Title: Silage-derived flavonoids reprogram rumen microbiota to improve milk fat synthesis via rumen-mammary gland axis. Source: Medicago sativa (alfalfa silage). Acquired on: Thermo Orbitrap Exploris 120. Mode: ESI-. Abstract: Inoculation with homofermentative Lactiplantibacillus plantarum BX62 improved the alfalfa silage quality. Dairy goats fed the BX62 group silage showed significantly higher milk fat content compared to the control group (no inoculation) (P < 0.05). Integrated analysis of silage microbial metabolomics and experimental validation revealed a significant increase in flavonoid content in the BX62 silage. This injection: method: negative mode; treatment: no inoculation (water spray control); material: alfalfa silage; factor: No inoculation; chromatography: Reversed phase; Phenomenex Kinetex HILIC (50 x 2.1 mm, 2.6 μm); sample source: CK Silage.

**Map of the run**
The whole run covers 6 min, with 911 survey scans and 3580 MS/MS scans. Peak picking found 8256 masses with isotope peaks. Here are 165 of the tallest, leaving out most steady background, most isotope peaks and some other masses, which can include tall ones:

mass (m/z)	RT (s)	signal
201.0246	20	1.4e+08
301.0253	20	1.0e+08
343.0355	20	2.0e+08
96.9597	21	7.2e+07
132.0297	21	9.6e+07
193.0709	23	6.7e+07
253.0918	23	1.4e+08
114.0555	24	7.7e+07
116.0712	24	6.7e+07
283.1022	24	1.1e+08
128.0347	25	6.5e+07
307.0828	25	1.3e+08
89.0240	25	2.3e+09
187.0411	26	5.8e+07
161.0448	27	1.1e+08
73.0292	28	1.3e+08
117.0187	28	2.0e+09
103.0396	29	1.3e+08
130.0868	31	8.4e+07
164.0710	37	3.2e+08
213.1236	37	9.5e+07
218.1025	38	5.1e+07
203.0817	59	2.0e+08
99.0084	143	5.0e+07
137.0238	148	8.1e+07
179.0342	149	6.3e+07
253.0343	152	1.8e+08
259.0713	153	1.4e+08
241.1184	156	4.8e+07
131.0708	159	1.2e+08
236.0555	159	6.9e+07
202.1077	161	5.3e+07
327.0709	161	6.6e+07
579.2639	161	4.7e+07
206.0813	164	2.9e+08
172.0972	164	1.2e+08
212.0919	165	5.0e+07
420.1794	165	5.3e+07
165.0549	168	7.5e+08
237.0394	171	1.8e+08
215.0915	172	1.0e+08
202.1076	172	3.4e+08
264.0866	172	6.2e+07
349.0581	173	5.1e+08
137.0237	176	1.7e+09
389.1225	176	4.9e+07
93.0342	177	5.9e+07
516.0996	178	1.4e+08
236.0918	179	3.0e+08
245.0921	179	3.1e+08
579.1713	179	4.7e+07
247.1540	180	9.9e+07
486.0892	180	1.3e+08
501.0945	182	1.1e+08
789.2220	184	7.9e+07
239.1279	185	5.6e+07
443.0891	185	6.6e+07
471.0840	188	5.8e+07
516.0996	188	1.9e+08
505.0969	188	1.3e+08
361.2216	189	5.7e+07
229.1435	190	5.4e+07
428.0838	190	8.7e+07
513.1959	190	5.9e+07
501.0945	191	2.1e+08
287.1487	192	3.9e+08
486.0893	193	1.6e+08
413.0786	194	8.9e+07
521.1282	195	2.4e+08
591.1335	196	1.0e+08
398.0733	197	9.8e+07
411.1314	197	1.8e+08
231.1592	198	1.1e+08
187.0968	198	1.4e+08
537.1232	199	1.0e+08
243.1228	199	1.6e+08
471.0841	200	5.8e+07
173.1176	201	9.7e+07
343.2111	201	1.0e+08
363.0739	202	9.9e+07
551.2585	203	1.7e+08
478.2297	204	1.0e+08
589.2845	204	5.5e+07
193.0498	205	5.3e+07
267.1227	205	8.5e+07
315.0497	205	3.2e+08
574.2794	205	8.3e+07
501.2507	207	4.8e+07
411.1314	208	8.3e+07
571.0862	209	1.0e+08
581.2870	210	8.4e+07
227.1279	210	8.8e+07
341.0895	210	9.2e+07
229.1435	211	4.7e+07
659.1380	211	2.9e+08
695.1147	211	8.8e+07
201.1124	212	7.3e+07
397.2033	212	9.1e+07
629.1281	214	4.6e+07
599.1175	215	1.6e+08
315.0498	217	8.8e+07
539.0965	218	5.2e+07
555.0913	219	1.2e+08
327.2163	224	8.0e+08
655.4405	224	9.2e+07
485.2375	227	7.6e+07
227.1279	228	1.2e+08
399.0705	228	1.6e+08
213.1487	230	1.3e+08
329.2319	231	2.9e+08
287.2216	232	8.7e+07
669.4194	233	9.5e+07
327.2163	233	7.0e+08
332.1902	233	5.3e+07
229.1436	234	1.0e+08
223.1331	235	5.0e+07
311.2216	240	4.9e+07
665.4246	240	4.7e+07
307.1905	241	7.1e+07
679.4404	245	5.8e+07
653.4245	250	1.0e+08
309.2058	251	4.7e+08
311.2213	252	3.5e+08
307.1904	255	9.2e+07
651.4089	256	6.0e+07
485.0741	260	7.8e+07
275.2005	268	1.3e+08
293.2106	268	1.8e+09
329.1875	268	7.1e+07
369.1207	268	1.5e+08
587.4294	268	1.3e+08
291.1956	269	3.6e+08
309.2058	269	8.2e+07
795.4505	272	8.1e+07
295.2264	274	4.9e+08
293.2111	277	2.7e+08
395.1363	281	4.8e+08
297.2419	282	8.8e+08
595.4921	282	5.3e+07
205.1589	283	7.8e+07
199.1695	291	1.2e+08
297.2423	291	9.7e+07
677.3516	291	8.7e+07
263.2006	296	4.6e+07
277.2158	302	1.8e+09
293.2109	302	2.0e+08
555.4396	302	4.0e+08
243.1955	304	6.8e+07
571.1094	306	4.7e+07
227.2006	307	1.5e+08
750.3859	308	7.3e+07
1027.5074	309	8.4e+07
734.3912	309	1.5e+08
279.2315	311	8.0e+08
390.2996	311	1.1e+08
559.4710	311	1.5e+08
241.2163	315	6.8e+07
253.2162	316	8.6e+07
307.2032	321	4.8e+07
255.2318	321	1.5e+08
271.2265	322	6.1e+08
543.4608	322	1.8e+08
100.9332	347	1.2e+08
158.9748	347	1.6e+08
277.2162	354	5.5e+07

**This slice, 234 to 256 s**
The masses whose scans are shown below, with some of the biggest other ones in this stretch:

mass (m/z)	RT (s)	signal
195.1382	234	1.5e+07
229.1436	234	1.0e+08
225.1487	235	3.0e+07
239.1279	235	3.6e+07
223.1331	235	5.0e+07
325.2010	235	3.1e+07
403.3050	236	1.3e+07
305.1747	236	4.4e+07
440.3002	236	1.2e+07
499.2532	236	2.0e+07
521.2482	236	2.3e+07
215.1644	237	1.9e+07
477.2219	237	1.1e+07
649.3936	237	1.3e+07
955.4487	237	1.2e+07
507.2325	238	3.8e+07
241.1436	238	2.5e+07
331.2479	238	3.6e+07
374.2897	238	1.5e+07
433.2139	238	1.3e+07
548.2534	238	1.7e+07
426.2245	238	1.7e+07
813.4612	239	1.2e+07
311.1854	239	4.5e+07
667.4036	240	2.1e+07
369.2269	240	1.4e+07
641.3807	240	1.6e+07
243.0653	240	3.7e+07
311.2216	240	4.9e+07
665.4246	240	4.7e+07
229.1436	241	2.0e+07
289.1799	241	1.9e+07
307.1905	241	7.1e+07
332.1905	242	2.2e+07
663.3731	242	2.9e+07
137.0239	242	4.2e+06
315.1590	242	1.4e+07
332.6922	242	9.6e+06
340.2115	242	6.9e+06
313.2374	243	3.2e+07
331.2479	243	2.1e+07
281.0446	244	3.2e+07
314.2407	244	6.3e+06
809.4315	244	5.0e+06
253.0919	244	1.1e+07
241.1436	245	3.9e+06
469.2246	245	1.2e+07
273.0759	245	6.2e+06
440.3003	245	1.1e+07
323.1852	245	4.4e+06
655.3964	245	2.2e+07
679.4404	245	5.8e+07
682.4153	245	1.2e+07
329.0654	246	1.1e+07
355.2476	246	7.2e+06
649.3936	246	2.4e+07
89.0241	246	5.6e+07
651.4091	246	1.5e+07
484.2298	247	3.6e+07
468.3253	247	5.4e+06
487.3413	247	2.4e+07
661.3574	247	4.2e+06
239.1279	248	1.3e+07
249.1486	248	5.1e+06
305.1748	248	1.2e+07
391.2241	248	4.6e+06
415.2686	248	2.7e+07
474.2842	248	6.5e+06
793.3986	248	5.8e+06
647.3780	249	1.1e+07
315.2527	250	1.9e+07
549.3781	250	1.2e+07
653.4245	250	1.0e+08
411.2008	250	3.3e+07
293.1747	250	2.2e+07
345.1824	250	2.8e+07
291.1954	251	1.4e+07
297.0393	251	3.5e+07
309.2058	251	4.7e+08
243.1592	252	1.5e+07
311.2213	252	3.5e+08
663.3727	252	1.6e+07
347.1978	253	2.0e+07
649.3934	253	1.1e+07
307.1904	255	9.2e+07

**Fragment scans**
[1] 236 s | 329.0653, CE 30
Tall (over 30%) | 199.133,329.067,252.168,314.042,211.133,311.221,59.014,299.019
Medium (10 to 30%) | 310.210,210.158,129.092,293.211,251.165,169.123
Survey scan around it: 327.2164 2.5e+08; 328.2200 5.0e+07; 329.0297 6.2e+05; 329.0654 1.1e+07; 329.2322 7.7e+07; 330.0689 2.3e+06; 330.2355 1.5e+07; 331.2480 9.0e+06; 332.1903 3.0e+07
Ion C17H13O7-, likely [M-H]- of C17H14O7; structure open. The spectrum may be mixed.

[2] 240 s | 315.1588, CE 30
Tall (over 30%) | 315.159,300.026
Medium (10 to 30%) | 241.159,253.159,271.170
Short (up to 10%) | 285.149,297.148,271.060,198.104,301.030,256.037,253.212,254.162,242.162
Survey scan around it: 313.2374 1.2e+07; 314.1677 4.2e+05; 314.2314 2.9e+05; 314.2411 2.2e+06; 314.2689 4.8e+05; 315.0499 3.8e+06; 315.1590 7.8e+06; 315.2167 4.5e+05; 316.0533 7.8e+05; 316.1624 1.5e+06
Ion formula C19H23O4-; adduct and structure open. Confidence 1.00. Likely class: Cinnamic acids and derivatives.
Annotated peaks: m/z 198.104 C14H14O-•; m/z 241.159 C17H21O- (C2H2O3 lost); m/z 253.159 C18H21O- (CH2O3 lost); m/z 271.170 C18H23O2- (CO2 lost); m/z 285.149 C18H21O3- (CH2O lost); m/z 297.148 C19H21O3- (H2O lost); m/z 315.159 precursor

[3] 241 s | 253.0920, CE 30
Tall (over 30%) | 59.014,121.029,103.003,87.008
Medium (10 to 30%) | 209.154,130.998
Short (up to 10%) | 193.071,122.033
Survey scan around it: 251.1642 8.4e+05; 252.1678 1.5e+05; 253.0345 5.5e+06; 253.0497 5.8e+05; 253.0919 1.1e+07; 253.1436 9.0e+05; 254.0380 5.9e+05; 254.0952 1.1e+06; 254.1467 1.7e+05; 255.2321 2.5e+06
Ion formula C9H17O8-; adduct and structure open. Confidence 0.99.
Candidates for C7H14O6 [M+CH3COO]-, with the chance of each: Quebrachitol, COC1C(O)C(O)C(O)C(O)C1O 0.10; Methyl beta-galactoside, COC1OC(CO)C(O)C(O)C1O 0.04; none of these 0.86
Annotated peaks: m/z 59.014 C2H3O2- (C7H14O6 lost); m/z 87.008 C3H3O3- (C6H14O5 lost); m/z 103.003 C3H3O4- (C6H14O4 lost); m/z 121.029 C7H5O2-; m/z 130.998 C4H3O5-; m/z 193.071 C7H13O6- (C2H4O2 lost)

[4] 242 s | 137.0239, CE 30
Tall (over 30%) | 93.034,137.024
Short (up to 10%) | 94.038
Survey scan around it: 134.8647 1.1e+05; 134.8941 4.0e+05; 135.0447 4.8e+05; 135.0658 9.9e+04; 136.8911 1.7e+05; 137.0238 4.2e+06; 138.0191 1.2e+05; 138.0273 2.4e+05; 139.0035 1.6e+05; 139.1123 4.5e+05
Ion C7H5O3-, likely [M-H]- of C7H6O3; structure open. Confidence 0.99.
Candidates for C7H6O3 [M-H]-, with the chance of each: 4-Hydroxybenzoic acid, O=C(O)c1ccc(O)cc1 0.24; Salicylic acid, O=C(O)c1ccccc1O 0.15; 3-oxocyclohexa-1,4-diene-1-carboxylic acid, O=C1C=CCC(C(=O)O)=C1 0.03; none of these 0.58
Annotated peaks: m/z 93.034 C6H5O- (CO2 lost); m/z 137.024 precursor

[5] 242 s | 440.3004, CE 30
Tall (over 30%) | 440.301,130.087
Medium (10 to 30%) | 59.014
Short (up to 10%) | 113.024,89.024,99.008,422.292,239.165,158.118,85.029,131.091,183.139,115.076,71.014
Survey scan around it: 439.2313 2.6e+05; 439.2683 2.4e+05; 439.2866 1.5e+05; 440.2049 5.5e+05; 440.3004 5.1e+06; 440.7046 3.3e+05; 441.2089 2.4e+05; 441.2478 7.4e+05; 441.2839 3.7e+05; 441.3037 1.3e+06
Ion C24H42NO6-, likely [M-H]- of C24H43NO6; structure open. Confidence 0.95.
Annotated peaks: m/z 59.014 C2H3O2-; m/z 85.029 C4H5O2-; m/z 89.024 C3H5O3-; m/z 99.008 C4H3O3-; m/z 113.024 C5H5O3-; m/z 130.087 C6H12NO2-; m/z 158.118 C8H16NO2-; m/z 239.165 C14H23O3-; m/z 440.301 precursor

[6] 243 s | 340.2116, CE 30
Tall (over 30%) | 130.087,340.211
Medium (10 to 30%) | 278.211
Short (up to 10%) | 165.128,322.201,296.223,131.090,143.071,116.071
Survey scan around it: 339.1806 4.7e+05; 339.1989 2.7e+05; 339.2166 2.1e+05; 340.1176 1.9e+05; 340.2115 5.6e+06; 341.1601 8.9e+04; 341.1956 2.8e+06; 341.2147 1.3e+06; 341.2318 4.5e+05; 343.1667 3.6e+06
Ion C18H30NO5-, likely [M-H]- of C18H31NO5; structure open. Confidence 0.99. Likely class: Carboxylic acids and derivatives.
Annotated peaks: m/z 130.087 C6H12NO2-; m/z 165.128 C11H17O- (C7H13NO4 lost); m/z 278.211 C17H28NO2- (CH2O3 lost); m/z 296.223 C17H30NO3- (CO2 lost); m/z 322.201 C18H28NO4- (H2O lost); m/z 340.211 precursor

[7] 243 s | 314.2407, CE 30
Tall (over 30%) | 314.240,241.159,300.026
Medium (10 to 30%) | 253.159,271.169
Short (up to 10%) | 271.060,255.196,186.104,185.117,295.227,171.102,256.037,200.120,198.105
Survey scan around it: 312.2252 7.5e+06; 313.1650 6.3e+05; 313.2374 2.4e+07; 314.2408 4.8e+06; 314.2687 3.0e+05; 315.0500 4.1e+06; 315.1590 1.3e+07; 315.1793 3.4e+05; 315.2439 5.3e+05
Ion formula C18H33O4-; adduct and structure open. What was isolated is the M+1 isotope of that ion.

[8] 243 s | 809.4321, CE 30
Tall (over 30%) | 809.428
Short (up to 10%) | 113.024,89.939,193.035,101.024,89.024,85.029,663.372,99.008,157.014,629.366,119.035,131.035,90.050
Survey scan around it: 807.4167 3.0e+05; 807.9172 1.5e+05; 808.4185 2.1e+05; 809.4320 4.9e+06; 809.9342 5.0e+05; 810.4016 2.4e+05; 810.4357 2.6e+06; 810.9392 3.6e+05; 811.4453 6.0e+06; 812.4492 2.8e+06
Ion C42H65O15-, likely [M-H]- of C42H66O15; structure open. Confidence 0.87.
Candidates for C42H66O15 [M-H]-, with the chance of each: Azukisaponin III, CC1(C(=O)O)CCC2(C)CCC3(C)C(=CCC4C5(C)CCC(OC6OC(C(=O)O)C(O)C(O)C6OC6OC(CO)C(O)C(O)C6O)C(C)(CO)C5CCC43C)C2C1 0.08; Spinasaponin B, CC1(C)CCC2(C(=O)O)CCC3(C)C(=CCC4C5(C)CCC(OC6OC(C(=O)O)C(O)C(OC7OC(CO)C(O)C(O)C7O)C6O)C(C)(CO)C5CCC43C)C2C1 0.05; CC1(C)CCC2(C(=O)O)CCC3(C)C(=CCC4C5(C)CCC(OC6OC(C(=O)O)C(O)C(O)C6OC6OC(CO)C(O)C(O)C6O)C(C)(CO)C5CCC43C)C2C1 0.04; none of these 0.83
Annotated peaks: m/z 85.029 C4H5O2-; m/z 89.024 C3H5O3-; m/z 99.008 C4H3O3-; m/z 101.024 C4H5O3-; m/z 113.024 C5H5O3-; m/z 119.035 C4H7O4-; m/z 131.035 C5H7O4-; m/z 157.014 C6H5O5-; m/z 193.035 C6H9O7-; m/z 629.366 C36H53O9- (C6H12O6 lost); m/z 663.372 C36H55O11- (C6H10O4 lost); m/z 809.428 precursor

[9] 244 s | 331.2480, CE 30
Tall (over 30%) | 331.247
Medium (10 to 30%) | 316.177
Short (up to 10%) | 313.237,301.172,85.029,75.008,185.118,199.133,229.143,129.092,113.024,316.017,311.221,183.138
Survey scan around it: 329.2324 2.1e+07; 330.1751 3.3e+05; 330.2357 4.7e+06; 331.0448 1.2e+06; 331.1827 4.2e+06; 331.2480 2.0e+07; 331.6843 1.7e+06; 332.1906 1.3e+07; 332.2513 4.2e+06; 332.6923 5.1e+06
Ion C18H35O5-, likely [M-H]- of C18H36O5; structure open. Confidence 0.99. Likely class: Fatty Acyls.
Annotated peaks: m/z 75.008 C2H3O3-; m/z 85.029 C4H5O2-; m/z 113.024 C5H5O3-; m/z 129.092 C7H13O2-; m/z 183.138 C11H19O2- (C7H16O3 lost); m/z 185.118 C10H17O3- (C8H18O2 lost); m/z 199.133 C11H19O3- (C7H16O2 lost); m/z 229.143 C12H21O4- (C6H14O lost); m/z 313.237 C18H33O4- (H2O lost); m/z 331.247 precursor

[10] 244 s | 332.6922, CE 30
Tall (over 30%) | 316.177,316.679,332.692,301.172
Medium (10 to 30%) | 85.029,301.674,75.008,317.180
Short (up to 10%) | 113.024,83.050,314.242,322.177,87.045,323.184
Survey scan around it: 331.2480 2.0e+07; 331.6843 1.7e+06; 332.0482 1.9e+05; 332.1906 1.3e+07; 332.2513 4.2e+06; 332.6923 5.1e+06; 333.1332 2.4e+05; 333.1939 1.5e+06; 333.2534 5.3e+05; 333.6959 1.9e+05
Fragments with one fitting formula: 113.024 C5H5O3-, 87.045 C4H7O2-, 85.029 C4H5O2-, 83.050 C5H7O-, 75.008 C2H3O3-. The spectrum may be mixed.

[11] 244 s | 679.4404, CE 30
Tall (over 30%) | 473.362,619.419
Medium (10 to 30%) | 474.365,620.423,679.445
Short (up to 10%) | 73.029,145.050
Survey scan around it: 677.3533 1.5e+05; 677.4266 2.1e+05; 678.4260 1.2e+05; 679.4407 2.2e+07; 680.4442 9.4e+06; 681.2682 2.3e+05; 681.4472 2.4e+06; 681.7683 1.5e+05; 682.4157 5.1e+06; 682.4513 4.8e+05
Ion C38H63O10-, likely [M+CH3COO]- of C36H60O8; structure open. Confidence 0.97.
Candidates for C36H60O8 [M+CH3COO]-, with the chance of each: CC1OC(OC2CC(C)(CO)CC3C4=CCC5C6(C)CCC(O)C(C)(CO)C6CCC5(C)C4(C)CCC23C)C(O)C(O)C1O 0.12; none of these 0.88
Annotated peaks: m/z 473.362 C30H49O4-; m/z 619.419 C36H59O8- (C2H4O2 lost); m/z 679.445 precursor

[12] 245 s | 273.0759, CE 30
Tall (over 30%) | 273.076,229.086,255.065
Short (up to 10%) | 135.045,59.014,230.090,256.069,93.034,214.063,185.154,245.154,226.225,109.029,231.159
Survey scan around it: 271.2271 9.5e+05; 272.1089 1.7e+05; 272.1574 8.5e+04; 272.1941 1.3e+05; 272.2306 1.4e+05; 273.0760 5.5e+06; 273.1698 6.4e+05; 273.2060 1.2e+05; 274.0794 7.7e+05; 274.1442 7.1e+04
Ion C15H13O5-, likely [M-H]- of C15H14O5; structure open. Confidence 0.98.
Annotated peaks: m/z 59.014 C2H3O2-; m/z 93.034 C6H5O- (C9H8O4 lost); m/z 135.045 C8H7O2- (C7H6O3 lost); m/z 229.086 C14H13O3- (CO2 lost); m/z 255.065 C15H11O4- (H2O lost); m/z 273.076 precursor

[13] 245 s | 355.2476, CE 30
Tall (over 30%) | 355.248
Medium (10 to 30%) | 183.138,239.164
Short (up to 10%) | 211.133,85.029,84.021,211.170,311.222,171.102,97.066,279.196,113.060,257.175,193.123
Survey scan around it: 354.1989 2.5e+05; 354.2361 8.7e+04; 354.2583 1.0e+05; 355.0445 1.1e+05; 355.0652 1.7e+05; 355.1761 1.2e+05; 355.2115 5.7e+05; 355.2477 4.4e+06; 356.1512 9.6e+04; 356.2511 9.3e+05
Ion C20H35O5-, likely [M-H]- of C20H36O5; structure open. Confidence 0.99.
Annotated peaks: m/z 85.029 C4H5O2-; m/z 97.066 C6H9O-; m/z 113.060 C6H9O2-; m/z 171.102 C9H15O3- (C11H20O2 lost); m/z 183.138 C11H19O2- (C9H16O3 lost); m/z 193.123 C12H17O2- (C8H18O3 lost); m/z 211.133 C12H19O3- (C8H16O2 lost); m/z 211.170 C13H23O2- (C7H12O3 lost); m/z 239.164 C14H23O3- (C6H12O2 lost); m/z 257.175 C14H25O4- (C6H10O lost); m/z 279.196 C17H27O3- (C3H8O2 lost); m/z 311.222 C18H31O4- (C2H4O lost); m/z 355.248 precursor

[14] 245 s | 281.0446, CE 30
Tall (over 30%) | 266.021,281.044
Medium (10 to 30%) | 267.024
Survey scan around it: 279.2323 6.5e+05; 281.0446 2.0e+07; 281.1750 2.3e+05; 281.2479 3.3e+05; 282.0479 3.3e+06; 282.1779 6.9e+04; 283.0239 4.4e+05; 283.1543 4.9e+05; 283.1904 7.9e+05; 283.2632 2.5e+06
Ion C16H9O5-, likely [M-H]- of C16H10O5; structure open. Confidence 0.99.
Candidates for C16H10O5 [M-H]-, with the chance of each: 9-O-Methylcoumestrol, COc1ccc2c(c1)oc1c3ccc(O)cc3oc(=O)c21 0.18; none of these 0.82

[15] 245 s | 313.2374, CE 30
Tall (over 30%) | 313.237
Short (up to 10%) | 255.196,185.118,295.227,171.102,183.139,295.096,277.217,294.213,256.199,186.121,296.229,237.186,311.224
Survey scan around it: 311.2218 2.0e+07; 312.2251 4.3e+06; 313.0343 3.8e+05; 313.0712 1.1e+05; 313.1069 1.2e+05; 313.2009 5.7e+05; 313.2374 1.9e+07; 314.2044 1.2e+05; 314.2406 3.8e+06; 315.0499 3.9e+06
Comes out with scan 9, and the two masses fit one molecule, C18H36O5, as [M-H]- there and [M-H-H2O]- here. That would make the ion C18H33O4-.
Annotated peaks: m/z 171.102 C9H15O3- (C9H18O lost); m/z 183.139 C11H19O2- (C7H14O2 lost); m/z 185.118 C10H17O3- (C8H16O lost); m/z 237.186 C15H25O2- (C3H8O2 lost); m/z 255.196 C15H27O3- (C3H6O lost); m/z 277.217 C18H29O2- (2 H2O lost); m/z 295.227 C18H31O3- (H2O lost); m/z 313.237 precursor

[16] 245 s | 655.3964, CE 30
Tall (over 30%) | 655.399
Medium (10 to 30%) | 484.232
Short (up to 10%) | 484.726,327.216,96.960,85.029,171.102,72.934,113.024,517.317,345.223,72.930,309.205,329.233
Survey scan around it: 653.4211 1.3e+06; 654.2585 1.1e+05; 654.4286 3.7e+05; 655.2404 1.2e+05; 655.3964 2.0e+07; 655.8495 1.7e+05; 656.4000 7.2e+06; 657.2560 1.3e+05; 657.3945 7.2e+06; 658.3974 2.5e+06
Elutes with scan 11, and the two masses fit one molecule, C36H60O8, as [M+CH3COO]- there and [M+Cl]- here. Going by this scan only: Fragments with one fitting formula: 171.102 C9H15O3-, 113.024 C5H5O3-, 85.029 C4H5O2-.

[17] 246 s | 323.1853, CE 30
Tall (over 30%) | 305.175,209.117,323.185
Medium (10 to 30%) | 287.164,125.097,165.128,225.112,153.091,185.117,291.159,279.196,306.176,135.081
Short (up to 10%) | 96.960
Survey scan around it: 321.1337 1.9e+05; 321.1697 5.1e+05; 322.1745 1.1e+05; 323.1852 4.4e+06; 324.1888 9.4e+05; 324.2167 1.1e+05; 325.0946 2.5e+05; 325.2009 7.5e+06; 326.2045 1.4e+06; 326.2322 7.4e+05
Ion formula C18H27O5-; adduct and structure open. Confidence 1.00.
Annotated peaks: m/z 125.097 C8H13O- (C10H14O4 lost); m/z 135.081 C9H11O- (C9H16O4 lost); m/z 153.091 C9H13O2- (C9H14O3 lost); m/z 165.128 C11H17O- (C7H10O4 lost); m/z 185.117 C10H17O3- (C8H10O2 lost); m/z 209.117 C12H17O3- (C6H10O2 lost); m/z 225.112 C12H17O4- (C6H10O lost); m/z 279.196 C17H27O3- (CO2 lost); m/z 287.164 C18H23O3- (2 H2O lost); m/z 291.159 C17H23O4- (CH4O lost); m/z 305.175 C18H25O4- (H2O lost); m/z 323.185 precursor

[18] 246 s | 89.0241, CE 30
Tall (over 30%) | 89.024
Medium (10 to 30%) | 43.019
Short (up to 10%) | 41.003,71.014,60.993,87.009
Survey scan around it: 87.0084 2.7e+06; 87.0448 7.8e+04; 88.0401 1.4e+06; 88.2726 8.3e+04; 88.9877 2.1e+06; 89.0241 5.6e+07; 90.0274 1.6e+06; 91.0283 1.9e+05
Ion formula C3H5O3-; adduct and structure open. May be an in-source fragment. Confidence 1.00.
Annotated peaks: m/z 41.003 C2HO- (CH4O2 lost); m/z 43.019 C2H3O- (CH2O2 lost); m/z 60.993 CHO3- (C2H4 lost); m/z 71.014 C3H3O2- (H2O lost); m/z 89.024 precursor

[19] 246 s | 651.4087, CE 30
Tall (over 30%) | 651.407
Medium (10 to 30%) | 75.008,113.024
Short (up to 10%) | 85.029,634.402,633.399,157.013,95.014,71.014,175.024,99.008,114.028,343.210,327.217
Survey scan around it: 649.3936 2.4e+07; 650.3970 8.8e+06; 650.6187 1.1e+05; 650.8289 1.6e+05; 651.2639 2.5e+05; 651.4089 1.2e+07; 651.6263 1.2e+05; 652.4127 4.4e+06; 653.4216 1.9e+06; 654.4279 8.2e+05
Ion C36H59O10-, likely [M-H]- of C36H60O10; structure open. Confidence 0.86.
Annotated peaks: m/z 71.014 C3H3O2-; m/z 75.008 C2H3O3-; m/z 85.029 C4H5O2-; m/z 95.014 C5H3O2-; m/z 99.008 C4H3O3-; m/z 113.024 C5H5O3-; m/z 157.013 C6H5O5-; m/z 175.024 C6H7O6-; m/z 327.217 C18H31O5-; m/z 343.210 C18H31O6-; m/z 633.399 C36H57O9- (H2O lost); m/z 651.407 precursor

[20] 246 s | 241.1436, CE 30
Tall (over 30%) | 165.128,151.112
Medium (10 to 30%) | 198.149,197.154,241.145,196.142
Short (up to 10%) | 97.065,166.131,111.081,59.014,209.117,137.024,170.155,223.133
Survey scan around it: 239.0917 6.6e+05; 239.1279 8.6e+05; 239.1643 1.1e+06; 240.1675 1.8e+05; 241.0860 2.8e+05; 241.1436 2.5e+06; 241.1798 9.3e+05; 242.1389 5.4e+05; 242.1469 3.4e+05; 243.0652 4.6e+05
Ion formula C13H21O4-; adduct and structure open. Confidence 1.00.
Annotated peaks: m/z 59.014 C2H3O2- (C11H18O2 lost); m/z 97.065 C6H9O- (C7H12O3 lost); m/z 111.081 C7H11O- (C6H10O3 lost); m/z 151.112 C10H15O- (C3H6O3 lost); m/z 165.128 C11H17O- (C2H4O3 lost); m/z 197.154 C12H21O2- (CO2 lost); m/z 209.117 C12H17O3- (CH4O lost); m/z 241.145 precursor

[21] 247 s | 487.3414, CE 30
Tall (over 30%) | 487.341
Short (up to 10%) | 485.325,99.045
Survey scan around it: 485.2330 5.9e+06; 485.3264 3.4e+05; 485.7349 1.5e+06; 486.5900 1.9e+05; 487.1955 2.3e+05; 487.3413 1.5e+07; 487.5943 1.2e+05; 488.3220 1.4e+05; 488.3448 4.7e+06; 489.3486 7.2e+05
Ion formula C30H47O5-; adduct and structure open. This scan alone may not settle the call.

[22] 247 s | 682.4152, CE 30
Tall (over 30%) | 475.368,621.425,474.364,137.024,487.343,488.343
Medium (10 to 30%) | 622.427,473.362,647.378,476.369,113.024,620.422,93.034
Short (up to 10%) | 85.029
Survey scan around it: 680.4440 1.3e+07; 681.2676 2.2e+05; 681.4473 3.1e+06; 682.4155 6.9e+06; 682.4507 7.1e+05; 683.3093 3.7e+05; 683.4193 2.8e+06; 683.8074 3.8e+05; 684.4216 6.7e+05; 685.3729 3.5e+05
Comes out with scan 11, and the two masses fit one molecule, C36H60O8, as [M+CH3COO]- there and [M+NO3]- here. Without that clue: Losses from the precursor: H2O + NH3 to 647.378. Fragments with one fitting formula: 113.024 C5H5O3-, 93.034 C6H5O-, 85.029 C4H5O2-.

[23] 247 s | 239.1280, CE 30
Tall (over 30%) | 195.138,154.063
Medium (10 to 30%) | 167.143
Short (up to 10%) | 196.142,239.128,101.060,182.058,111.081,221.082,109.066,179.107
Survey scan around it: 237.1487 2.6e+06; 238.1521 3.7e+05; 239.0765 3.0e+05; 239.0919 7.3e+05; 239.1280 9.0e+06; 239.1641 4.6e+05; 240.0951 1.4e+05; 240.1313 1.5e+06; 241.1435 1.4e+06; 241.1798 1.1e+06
Ion C13H19O4-, likely [M-H]- of C13H20O4; structure open. Confidence 0.99.
Candidates for C13H20O4 [M-H]-, with the chance of each: CC(C)CC(=O)C1=C(O)C(CC(C)C)OC1=O 0.07; CC(C)(C)C(=O)C1(O)OC(=O)C=C1C(C)(C)C (in silico) 0.07; none of these 0.86
Annotated peaks: m/z 101.060 C5H9O2- (C8H10O2 lost); m/z 154.063 C8H10O3-•; m/z 167.143 C11H19O- (C2O3 lost); m/z 195.138 C12H19O2- (CO2 lost); m/z 239.128 precursor

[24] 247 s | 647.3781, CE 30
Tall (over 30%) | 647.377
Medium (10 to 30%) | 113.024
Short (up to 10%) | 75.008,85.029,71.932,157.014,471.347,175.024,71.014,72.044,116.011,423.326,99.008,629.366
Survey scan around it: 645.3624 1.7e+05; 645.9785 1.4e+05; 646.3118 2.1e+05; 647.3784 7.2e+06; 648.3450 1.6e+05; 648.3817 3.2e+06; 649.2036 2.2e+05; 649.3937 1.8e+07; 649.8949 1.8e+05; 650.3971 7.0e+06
Level 3: C36H56O10 | [M-H]- | Olean-12-en-28-oic acid, 3-(beta-D-glucopyranuronosyloxy)-23-hydroxy-, (3beta,5xi,9xi,18xi)- or isomer | CC1(C)CCC2(C(=O)O)CCC3(C)C(=CCC4C5(C)CCC(OC6OC(C(=O)O)C(O)C(O)C6O)C(C)(CO)C5CCC43C)C2C1. Class: Lipids and lipid-like molecules > Prenol lipids.
Annotated peaks: m/z 71.014 C3H3O2-; m/z 75.008 C2H3O3-; m/z 85.029 C4H5O2-; m/z 99.008 C4H3O3-; m/z 113.024 C5H5O3-; m/z 157.014 C6H5O5-; m/z 175.024 C6H7O6-; m/z 423.326 C29H43O2-; m/z 471.347 C30H47O4- (C6H8O6 lost); m/z 647.377 precursor

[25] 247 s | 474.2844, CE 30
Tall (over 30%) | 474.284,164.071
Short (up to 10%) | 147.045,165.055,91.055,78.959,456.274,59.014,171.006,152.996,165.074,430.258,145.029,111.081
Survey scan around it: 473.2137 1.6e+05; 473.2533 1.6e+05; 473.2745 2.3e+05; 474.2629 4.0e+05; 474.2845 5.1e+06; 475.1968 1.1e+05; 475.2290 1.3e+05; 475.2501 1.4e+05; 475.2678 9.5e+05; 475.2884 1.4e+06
Ion C27H40NO6-, likely [M-H]- of C27H41NO6; structure open. Confidence 0.97. Likely class: Carboxylic acids and derivatives.
Annotated peaks: m/z 59.014 C2H3O2-; m/z 91.055 C7H7-; m/z 147.045 C9H7O2-; m/z 164.071 C9H10NO2-; m/z 165.055 C9H9O3-; m/z 430.258 C25H36NO5- (C2H4O lost); m/z 456.274 C27H38NO5- (H2O lost); m/z 474.284 precursor

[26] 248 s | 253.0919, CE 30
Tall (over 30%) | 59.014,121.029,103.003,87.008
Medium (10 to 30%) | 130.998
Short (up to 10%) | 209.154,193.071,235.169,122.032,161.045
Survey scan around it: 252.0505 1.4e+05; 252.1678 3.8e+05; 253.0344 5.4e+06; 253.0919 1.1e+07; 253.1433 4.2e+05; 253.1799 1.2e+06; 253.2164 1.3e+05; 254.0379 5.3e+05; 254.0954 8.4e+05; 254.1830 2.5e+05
Ion formula C9H17O8-; adduct and structure open. Confidence 0.99.
Candidates for C7H14O6 [M+CH3COO]-, with the chance of each: Quebrachitol, COC1C(O)C(O)C(O)C(O)C1O 0.10; Methyl beta-galactoside, COC1OC(CO)C(O)C(O)C1O 0.04; none of these 0.86
Annotated peaks: m/z 59.014 C2H3O2- (C7H14O6 lost); m/z 87.008 C3H3O3- (C6H14O5 lost); m/z 103.003 C3H3O4- (C6H14O4 lost); m/z 121.029 C7H5O2-; m/z 130.998 C4H3O5-; m/z 193.071 C7H13O6- (C2H4O2 lost)

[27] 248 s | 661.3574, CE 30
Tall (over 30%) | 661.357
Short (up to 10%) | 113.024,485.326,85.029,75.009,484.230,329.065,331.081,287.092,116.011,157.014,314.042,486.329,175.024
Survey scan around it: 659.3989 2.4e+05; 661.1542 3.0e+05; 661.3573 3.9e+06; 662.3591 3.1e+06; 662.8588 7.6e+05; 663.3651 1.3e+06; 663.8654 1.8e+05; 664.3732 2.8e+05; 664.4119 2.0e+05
Ion C36H53O11-, likely [M-H]- of C36H54O11; structure open. Confidence 0.99.
Annotated peaks: m/z 75.009 C2H3O3-; m/z 85.029 C4H5O2-; m/z 113.024 C5H5O3-; m/z 157.014 C6H5O5-; m/z 175.024 C6H7O6-; m/z 287.092 C16H15O5-; m/z 314.042 C16H10O7-•; m/z 329.065 C17H13O7-; m/z 331.081 C17H15O7-; m/z 484.230 C24H36O10-•; m/z 485.326 C30H45O5- (C6H8O6 lost); m/z 661.357 precursor

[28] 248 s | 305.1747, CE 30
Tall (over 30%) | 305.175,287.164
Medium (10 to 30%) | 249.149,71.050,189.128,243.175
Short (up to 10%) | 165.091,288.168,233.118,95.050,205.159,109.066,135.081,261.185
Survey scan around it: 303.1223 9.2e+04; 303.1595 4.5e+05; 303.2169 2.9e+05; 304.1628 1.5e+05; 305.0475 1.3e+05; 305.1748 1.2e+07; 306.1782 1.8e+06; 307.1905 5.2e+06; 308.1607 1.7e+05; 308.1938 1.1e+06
Ion formula C18H25O4-; adduct and structure open. Confidence 1.00.
Annotated peaks: m/z 71.050 C4H7O-; m/z 95.050 C6H7O-; m/z 109.066 C7H9O- (C11H16O3 lost); m/z 135.081 C9H11O- (C9H14O3 lost); m/z 165.091 C10H13O2- (C8H12O2 lost); m/z 189.128 C13H17O- (C5H8O3 lost); m/z 205.159 C14H21O- (C4H4O3 lost); m/z 233.118 C14H17O3- (C4H8O lost); m/z 243.175 C17H23O- (CH2O3 lost); m/z 249.149 C15H21O3- (C3H4O lost); m/z 261.185 C17H25O2- (CO2 lost); m/z 287.164 C18H23O3- (H2O lost); m/z 305.175 precursor

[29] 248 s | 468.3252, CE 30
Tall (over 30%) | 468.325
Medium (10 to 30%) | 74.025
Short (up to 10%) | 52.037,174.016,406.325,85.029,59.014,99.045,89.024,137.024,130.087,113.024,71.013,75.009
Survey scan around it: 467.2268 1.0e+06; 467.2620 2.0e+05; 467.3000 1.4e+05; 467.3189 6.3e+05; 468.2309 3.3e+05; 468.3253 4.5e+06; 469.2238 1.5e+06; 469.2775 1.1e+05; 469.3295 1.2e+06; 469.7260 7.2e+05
Fragments with one fitting formula: 85.029 C4H5O2-, 74.025 C2H4NO2-, 59.014 C2H3O2-. Formula candidates: C25H46N3O3S-, score 0.16.

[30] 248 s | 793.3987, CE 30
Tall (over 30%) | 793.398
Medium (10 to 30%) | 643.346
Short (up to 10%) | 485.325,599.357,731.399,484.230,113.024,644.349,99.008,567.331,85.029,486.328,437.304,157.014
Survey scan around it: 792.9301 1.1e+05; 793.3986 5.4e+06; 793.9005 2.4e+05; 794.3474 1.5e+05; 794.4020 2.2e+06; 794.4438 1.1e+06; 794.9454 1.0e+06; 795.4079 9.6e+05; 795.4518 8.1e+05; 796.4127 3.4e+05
Ion C41H61O15-, likely [M-H]- of C41H62O15; structure open. Confidence 0.99.
Annotated peaks: m/z 85.029 C4H5O2-; m/z 99.008 C4H3O3-; m/z 113.024 C5H5O3-; m/z 157.014 C6H5O5-; m/z 437.304 C29H41O3-; m/z 484.230 C24H36O10-•; m/z 485.325 C30H45O5-; m/z 567.331 C34H47O7-; m/z 599.357 C35H51O8- (C6H10O7 lost); m/z 643.346 C36H51O10- (C5H10O5 lost); m/z 731.399 C40H59O12- (CH2O3 lost); m/z 793.398 precursor

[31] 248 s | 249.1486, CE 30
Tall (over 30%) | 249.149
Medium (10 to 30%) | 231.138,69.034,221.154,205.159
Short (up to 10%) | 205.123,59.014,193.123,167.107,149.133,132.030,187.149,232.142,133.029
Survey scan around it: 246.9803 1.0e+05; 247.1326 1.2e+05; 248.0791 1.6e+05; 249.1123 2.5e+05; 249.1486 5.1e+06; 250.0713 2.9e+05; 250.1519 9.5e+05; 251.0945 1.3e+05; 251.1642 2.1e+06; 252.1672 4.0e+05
Appears at about the same time as scan 28, whose fragments include this mass, so it may be a piece formed before the scan. Going by this scan only: Ion formula C15H21O3-; adduct and structure open. Confidence 1.00. Likely class: Fatty Acyls.
Annotated peaks: m/z 59.014 C2H3O2- (C13H18O lost); m/z 69.034 C4H5O- (C11H16O2 lost); m/z 133.029 C8H5O2- (C7H16O lost); m/z 149.133 C11H17- (C4H4O3 lost); m/z 167.107 C10H15O2- (C5H6O lost); m/z 187.149 C14H19- (CH2O3 lost); m/z 193.123 C12H17O2- (C3H4O lost); m/z 205.123 C13H17O2- (C2H4O lost); m/z 205.159 C14H21O- (CO2 lost); m/z 221.154 C14H21O2- (CO lost); m/z 231.138 C15H19O2- (H2O lost); m/z 249.149 precursor

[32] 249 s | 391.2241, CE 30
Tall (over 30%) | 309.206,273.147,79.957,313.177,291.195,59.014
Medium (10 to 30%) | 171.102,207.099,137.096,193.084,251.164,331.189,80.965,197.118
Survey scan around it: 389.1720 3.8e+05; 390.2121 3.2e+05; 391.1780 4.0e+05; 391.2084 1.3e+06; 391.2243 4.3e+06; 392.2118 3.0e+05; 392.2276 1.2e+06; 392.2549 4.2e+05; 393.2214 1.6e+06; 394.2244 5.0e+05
Elutes with scan 13, and the two masses fit one molecule, C20H36O5, as [M-H]- there and [M+Cl]- here. So this ion is probably C20H36ClO5-.
Annotated peaks: m/z 59.014 C2H3O2-; m/z 137.096 C9H13O-; m/z 171.102 C9H15O3-; m/z 197.118 C11H17O3- (C9H19ClO2 lost); m/z 291.195 C18H27O3-; m/z 309.206 C18H29O4-; m/z 313.177 C14H30ClO5- (C6H6 lost)

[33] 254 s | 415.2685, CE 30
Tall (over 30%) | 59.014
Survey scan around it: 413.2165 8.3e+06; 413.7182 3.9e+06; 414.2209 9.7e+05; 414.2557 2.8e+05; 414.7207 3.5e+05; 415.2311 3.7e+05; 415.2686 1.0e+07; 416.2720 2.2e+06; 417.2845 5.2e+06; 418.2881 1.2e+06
Elutes with scan 13, and the two masses fit one molecule, C20H36O5, as [M-H]- there and [M+CH3COO]- here. That would make the ion C22H39O7-.
Annotated peaks: m/z 59.014 C2H3O2-

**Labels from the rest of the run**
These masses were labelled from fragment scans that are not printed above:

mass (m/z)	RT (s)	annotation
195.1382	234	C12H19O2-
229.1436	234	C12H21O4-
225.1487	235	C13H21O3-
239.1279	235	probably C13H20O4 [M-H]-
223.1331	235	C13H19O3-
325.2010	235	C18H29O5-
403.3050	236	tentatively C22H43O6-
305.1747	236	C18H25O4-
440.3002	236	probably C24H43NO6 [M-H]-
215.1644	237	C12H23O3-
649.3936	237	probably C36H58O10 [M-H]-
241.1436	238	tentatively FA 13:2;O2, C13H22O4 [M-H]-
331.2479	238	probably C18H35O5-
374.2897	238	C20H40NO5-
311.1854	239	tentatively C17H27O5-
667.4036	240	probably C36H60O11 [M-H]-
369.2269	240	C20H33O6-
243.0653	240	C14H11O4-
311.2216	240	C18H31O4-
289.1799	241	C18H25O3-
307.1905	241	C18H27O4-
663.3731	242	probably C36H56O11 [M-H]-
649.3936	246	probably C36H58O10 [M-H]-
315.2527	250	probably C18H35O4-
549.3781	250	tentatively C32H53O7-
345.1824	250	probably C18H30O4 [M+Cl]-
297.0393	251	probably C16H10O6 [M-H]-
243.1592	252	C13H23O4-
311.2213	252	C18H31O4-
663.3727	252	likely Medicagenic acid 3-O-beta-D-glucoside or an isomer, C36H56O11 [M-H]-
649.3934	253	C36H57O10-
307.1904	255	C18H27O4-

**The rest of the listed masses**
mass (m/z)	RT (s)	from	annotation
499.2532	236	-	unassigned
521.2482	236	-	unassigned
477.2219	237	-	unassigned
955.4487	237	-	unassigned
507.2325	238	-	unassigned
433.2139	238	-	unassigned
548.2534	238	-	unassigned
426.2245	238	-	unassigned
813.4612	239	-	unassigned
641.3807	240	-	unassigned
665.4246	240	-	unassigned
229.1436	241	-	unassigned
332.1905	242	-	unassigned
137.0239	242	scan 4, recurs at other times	probably C7H6O3 [M-H]- (perhaps background, or a peak's tail)
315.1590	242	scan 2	C19H23O4-
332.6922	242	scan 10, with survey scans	probably an isotope peak of 332.1905
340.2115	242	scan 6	probably C18H31NO5 [M-H]-
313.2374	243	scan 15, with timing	probably [M-H-H2O]- of the molecule that gives 331.2479 (C18H36O5)
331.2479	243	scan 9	probably C18H36O5 [M-H]-
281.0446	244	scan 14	probably C16H10O5 [M-H]-
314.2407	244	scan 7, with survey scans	probably an isotope peak of 313.2374
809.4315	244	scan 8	probably C42H66O15 [M-H]-
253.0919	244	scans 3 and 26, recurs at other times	C9H17O8- (perhaps background, or a peak's tail)
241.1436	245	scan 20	C13H21O4-
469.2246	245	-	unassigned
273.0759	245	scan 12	probably C15H14O5 [M-H]-
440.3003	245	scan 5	probably C24H43NO6 [M-H]-
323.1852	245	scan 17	C18H27O5-
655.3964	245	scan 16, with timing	probably [M+Cl]- of the molecule that gives 679.4404 (C36H60O8)
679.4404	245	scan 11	probably C36H60O8 [M+CH3COO]-
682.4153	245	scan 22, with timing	probably [M+NO3]- of the molecule that gives 679.4404 (C36H60O8)
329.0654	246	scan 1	probably C17H14O7 [M-H]- (the spectrum may be mixed)
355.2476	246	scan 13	probably C20H36O5 [M-H]-
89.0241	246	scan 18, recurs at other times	C3H5O3- (perhaps background, or a peak's tail)
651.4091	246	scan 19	probably C36H60O10 [M-H]-
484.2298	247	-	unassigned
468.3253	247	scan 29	unassigned
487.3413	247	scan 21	probably C30H47O5-
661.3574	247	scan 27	probably C36H54O11 [M-H]-
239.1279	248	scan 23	probably C13H20O4 [M-H]-
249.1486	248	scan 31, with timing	C15H21O3-, probably an in-source fragment of the molecule that gives 305.1748 (C18H25O4-)
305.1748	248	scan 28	C18H25O4-
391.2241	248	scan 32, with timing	probably [M+Cl]- of the molecule that gives 355.2476 (C20H36O5)
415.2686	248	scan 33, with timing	probably [M+CH3COO]- of the molecule that gives 355.2476 (C20H36O5)
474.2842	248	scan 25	probably C27H41NO6 [M-H]-
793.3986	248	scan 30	probably C41H62O15 [M-H]-
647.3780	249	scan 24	tentatively Olean-12-en-28-oic acid, 3-(beta-D-glucopyranuronosyloxy)-23-hydroxy-, (3beta,5xi,9xi,18xi)- or an isomer, C36H56O10 [M-H]-
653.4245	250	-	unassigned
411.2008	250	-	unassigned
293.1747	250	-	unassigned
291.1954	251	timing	probably [M-H-H2O]- of the molecule that gives 345.1824 (C18H30O4)
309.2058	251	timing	probably [M-H]- of the molecule that gives 345.1824 (C18H30O4)
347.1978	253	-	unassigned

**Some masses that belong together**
- At 243 s, 2 masses probably come from one molecule, C18H36O5: 331.2479 [M-H]- and 313.2374 [M-H-H2O]-.
- At 245 s, 3 masses probably come from one molecule, C36H60O8: 679.4404 [M+CH3COO]-, 655.3964 [M+Cl]- and 682.4153 [M+NO3]-.
- At 246 s, 3 masses probably come from one molecule, C20H36O5: 355.2476 [M-H]-, 415.2686 [M+CH3COO]- and 391.2241 [M+Cl]-.
- At 250 s, 3 masses probably come from one molecule, C18H30O4: 345.1824 [M+Cl]-, 309.2058 [M-H]- and 291.1954 [M-H-H2O]-.